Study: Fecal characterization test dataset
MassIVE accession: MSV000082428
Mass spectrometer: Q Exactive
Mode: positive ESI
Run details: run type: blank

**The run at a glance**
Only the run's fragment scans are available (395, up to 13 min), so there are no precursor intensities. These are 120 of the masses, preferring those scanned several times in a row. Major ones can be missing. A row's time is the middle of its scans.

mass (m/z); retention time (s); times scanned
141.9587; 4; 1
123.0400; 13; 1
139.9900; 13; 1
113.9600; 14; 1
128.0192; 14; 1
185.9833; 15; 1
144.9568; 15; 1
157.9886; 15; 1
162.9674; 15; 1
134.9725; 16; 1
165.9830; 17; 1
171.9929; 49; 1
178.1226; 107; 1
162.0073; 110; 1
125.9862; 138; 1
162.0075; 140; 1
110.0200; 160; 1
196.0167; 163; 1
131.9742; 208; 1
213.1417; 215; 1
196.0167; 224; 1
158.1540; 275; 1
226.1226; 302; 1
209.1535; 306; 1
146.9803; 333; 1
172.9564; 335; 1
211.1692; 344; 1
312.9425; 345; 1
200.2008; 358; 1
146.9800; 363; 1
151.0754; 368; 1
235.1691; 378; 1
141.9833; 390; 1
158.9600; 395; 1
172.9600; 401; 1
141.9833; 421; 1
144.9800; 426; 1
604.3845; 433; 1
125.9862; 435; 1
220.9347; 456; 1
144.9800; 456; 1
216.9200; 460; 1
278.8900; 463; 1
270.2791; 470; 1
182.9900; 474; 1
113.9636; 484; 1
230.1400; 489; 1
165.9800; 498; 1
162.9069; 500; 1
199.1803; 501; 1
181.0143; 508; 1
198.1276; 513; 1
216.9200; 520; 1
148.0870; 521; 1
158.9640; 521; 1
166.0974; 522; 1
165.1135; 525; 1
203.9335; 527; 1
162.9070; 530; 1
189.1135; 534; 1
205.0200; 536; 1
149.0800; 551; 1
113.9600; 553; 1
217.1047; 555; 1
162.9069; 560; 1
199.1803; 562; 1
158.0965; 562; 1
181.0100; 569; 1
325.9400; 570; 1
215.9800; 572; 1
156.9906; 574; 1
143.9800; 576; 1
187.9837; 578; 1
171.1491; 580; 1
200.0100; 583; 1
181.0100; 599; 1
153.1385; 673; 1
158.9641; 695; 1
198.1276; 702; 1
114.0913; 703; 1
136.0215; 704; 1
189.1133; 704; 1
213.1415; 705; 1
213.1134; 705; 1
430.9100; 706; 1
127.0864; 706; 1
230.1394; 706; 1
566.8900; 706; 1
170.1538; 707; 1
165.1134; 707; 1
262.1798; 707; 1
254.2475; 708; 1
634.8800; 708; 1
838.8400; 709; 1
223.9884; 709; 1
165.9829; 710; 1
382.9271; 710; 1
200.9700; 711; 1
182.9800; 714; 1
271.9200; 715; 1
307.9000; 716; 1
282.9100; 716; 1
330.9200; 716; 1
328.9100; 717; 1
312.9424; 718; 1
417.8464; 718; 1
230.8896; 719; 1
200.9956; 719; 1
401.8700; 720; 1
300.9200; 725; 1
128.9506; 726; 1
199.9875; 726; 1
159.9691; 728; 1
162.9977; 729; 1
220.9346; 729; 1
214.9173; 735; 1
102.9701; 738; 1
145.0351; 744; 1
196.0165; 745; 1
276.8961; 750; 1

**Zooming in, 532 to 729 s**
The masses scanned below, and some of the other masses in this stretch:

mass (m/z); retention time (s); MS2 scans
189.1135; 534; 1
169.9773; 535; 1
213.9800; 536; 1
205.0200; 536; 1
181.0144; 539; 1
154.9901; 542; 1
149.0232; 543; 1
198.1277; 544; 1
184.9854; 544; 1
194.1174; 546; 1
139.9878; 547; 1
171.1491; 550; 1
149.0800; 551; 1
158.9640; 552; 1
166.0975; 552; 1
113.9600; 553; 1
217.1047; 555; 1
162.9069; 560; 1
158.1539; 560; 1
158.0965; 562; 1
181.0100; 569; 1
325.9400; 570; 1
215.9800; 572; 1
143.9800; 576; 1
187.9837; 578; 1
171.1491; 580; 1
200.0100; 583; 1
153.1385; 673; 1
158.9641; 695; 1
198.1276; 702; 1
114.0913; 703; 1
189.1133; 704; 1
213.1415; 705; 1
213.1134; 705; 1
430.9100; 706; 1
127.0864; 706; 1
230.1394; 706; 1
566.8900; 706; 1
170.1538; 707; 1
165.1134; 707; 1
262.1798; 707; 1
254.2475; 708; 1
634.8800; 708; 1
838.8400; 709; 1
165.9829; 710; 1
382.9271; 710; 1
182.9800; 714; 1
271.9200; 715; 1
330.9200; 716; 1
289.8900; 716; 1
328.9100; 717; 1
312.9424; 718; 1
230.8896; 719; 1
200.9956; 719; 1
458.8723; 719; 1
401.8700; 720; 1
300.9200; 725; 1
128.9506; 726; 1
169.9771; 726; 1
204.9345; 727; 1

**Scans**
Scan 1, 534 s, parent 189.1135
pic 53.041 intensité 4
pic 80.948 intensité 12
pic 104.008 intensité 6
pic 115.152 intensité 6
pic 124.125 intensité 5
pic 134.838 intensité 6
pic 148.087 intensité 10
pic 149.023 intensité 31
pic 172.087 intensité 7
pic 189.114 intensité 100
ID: Tentative composition C10H13N4+.

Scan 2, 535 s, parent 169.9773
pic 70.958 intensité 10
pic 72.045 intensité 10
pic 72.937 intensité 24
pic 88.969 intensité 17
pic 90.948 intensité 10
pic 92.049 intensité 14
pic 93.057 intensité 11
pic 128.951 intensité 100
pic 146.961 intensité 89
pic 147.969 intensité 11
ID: Likely inorganic or metal-containing ion. (p = 0.80)

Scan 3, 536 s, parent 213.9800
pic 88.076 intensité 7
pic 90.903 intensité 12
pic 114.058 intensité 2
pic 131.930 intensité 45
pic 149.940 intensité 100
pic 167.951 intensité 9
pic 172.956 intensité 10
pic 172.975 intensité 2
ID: Likely inorganic or metal-containing ion. (p = 0.80)

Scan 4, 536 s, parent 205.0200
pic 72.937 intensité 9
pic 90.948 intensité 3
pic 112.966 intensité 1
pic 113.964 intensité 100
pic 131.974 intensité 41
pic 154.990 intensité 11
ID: Likely inorganic or metal-containing ion. (p = 0.80)

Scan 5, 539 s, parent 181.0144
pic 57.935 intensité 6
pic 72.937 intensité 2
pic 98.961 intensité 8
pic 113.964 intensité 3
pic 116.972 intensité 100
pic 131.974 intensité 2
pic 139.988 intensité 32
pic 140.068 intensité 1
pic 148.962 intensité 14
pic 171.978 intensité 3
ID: Likely inorganic or metal-containing ion. (p = 0.80)

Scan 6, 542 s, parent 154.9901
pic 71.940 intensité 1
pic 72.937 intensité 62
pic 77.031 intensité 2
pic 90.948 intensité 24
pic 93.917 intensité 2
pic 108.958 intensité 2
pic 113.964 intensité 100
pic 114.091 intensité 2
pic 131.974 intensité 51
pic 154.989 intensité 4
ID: Likely inorganic or metal-containing ion. (p = 0.80)

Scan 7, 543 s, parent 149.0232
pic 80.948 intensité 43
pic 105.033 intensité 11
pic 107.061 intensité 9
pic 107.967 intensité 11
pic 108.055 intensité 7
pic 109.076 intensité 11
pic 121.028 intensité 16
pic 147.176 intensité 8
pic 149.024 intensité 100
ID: Tentative composition C8H5O3+.

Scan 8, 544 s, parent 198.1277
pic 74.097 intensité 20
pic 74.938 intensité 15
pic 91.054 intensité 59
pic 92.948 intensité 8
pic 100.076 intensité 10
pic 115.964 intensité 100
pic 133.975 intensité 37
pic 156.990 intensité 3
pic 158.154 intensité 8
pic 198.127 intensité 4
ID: Composition C14H16N+; not identified further. Some main peaks are unassigned, so the spectrum may be mixed.

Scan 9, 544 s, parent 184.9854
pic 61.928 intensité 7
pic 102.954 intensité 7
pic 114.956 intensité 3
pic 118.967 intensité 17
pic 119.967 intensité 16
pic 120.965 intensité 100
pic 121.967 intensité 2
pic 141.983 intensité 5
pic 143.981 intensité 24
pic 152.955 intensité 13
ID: Likely inorganic or metal-containing ion. (p = 0.80)

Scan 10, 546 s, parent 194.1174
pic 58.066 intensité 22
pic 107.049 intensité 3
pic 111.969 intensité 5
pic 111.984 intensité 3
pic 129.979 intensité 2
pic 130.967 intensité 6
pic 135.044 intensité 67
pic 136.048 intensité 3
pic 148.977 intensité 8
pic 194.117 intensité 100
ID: Tentatively (4-carboxyphenyl)methyl-trimethylazanium, C[N+](C)(C)Cc1ccc(C(=O)O)cc1 or a related isomer (C11H16NO2, [M]+). (p = 0.52).
Annotated peaks:
m/z 194.117 C11H16NO2+ (precursor)
m/z 135.044 C8H7O2+ (loss of C3H9N)
m/z 107.049 C7H7O+ (loss of C4H9NO)
m/z 58.066 C3H8N+ (loss of C8H8O2)
Possible structures for C11H16NO2 [M]+ (probability):
(4-carboxyphenyl)methyl-trimethylazanium, C[N+](C)(C)Cc1ccc(C(=O)O)cc1: 34%
(3-carboxyphenyl)methyl-trimethylazanium, C[N+](C)(C)Cc1cccc(C(=O)O)c1: 6%
not listed: 60%

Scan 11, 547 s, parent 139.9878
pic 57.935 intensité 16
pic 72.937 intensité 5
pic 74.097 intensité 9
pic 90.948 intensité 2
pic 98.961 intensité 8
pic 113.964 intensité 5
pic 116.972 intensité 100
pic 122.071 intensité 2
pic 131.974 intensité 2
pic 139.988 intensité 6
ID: Likely inorganic or metal-containing ion. (p = 0.80)

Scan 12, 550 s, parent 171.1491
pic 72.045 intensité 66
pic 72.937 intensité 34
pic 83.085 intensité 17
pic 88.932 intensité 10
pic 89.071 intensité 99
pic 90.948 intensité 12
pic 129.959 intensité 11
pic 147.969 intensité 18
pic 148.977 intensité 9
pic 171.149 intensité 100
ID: Tentatively 3-Cyclohexyl-1,1-dimethylurea, CN(C)C(=O)NC1CCCCC1 (C9H18N2O, [M+H]+). (p = 0.58).
Annotated peaks:
m/z 171.149 C9H19N2O+ (precursor)
m/z 89.071 C3H9N2O+ (loss of C6H10)
m/z 83.085 C6H11+ (loss of C3H8N2O)
m/z 72.045 C3H6NO+ (loss of C6H13N)
Possible structures for C9H18N2O [M+H]+ (probability):
3-Cyclohexyl-1,1-dimethylurea, CN(C)C(=O)NC1CCCCC1: 58%
not listed: 42%

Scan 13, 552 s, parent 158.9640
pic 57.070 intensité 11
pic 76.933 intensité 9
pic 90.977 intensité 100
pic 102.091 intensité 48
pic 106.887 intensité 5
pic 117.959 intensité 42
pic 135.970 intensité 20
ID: Likely salt cluster ion. A better scan would help confirm this. (p = 0.78)

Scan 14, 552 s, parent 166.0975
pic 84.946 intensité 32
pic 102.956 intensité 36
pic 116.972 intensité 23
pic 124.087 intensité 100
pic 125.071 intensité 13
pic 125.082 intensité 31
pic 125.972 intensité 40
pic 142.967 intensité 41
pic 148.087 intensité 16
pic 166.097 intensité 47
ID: C8H12N3O+; most likely C8H11N3O as [M+H]+. No structure assigned.

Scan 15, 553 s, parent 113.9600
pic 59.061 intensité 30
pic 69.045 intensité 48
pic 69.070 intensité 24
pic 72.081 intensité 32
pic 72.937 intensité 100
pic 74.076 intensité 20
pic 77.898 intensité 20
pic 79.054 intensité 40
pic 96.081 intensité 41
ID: Likely inorganic or metal-containing ion. A better scan would help confirm this. (p = 0.74)

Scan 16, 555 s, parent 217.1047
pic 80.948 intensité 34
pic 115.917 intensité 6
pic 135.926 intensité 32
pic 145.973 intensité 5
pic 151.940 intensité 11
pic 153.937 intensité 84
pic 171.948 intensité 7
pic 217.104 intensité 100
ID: Likely inorganic or metal-containing ion. (p = 0.80)

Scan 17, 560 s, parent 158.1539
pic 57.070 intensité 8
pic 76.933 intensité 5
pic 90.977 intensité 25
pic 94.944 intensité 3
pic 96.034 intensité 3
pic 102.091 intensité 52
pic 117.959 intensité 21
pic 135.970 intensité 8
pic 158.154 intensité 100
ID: C9H20NO+; most likely C9H19NO as [M+H]+. No structure assigned. (p = 0.77).
Annotated peaks:
m/z 158.154 C9H20NO+ (precursor)
m/z 102.091 C5H12NO+ (loss of C4H8)
m/z 57.070 C4H9+ (loss of C5H11NO)

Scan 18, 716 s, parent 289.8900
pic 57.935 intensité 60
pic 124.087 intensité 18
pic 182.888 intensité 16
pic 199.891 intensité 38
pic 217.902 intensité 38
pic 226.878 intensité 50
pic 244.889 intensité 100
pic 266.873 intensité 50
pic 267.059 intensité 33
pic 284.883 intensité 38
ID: Likely inorganic or metal-containing ion. (p = 0.80)

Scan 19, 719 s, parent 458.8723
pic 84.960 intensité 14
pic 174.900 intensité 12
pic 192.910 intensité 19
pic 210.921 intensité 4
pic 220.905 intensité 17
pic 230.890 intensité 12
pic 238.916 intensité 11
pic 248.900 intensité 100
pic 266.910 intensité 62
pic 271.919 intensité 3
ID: Likely inorganic or metal-containing ion. (p = 0.80)

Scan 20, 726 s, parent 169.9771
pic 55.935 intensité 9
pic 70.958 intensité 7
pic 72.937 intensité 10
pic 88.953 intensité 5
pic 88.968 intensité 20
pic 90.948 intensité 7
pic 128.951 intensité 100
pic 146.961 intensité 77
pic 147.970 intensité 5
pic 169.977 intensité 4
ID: Likely inorganic or metal-containing ion. (p = 0.80)

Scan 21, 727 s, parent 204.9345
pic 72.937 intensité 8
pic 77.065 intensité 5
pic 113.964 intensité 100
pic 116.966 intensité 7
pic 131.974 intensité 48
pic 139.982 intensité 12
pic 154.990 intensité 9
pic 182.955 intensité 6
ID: Likely inorganic or metal-containing ion. (p = 0.80)

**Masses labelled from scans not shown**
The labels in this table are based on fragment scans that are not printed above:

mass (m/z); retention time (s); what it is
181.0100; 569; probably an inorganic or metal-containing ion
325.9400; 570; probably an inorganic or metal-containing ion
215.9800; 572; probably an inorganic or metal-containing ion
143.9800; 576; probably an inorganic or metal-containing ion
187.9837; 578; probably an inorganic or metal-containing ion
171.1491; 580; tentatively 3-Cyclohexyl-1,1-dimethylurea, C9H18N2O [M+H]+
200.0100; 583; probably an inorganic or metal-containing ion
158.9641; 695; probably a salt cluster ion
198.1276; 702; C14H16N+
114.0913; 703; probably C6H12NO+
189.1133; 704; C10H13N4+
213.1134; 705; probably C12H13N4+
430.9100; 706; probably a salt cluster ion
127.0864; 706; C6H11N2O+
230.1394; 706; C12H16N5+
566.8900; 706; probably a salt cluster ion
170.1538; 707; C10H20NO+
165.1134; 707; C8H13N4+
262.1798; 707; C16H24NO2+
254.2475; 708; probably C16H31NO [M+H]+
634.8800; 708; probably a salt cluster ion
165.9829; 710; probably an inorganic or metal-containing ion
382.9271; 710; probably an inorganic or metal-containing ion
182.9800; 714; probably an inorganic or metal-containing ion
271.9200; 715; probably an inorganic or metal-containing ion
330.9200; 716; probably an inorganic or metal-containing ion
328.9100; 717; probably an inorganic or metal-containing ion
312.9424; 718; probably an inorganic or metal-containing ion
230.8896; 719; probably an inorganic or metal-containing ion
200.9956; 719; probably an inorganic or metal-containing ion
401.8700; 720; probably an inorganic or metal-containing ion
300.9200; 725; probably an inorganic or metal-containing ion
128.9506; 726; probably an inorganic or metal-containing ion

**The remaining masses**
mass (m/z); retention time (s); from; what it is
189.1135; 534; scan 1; tentatively C10H13N4+
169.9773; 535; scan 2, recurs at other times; probably an inorganic or metal-containing ion (perhaps background, or a peak's tail)
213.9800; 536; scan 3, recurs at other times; probably an inorganic or metal-containing ion (perhaps background, or a peak's tail)
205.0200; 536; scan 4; probably an inorganic or metal-containing ion
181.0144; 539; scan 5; probably an inorganic or metal-containing ion
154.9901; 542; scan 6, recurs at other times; probably an inorganic or metal-containing ion (perhaps background, or a peak's tail)
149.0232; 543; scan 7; tentatively C8H5O3+
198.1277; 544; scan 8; probably C14H16N+ (the spectrum may be mixed)
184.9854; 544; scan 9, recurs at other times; probably an inorganic or metal-containing ion (perhaps background, or a peak's tail)
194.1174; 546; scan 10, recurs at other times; tentatively (4-carboxyphenyl)methyl-trimethylazanium or an isomer, C11H16NO2 [M]+, usually a lab contaminant (perhaps background, or a peak's tail)
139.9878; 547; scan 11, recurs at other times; probably an inorganic or metal-containing ion (perhaps background, or a peak's tail)
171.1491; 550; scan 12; tentatively 3-Cyclohexyl-1,1-dimethylurea, C9H18N2O [M+H]+
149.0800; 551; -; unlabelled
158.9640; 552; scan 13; probably a salt cluster ion
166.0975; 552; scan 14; probably C8H11N3O [M+H]+
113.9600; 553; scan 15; probably an inorganic or metal-containing ion
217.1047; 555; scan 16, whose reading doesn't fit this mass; unlabelled
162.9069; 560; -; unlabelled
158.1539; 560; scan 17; probably C9H19NO [M+H]+
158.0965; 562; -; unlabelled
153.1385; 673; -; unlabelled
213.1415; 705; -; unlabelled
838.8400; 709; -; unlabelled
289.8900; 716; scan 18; probably an inorganic or metal-containing ion
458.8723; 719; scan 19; probably an inorganic or metal-containing ion
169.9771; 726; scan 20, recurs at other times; probably an inorganic or metal-containing ion (perhaps background, or a peak's tail)
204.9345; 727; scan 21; probably an inorganic or metal-containing ion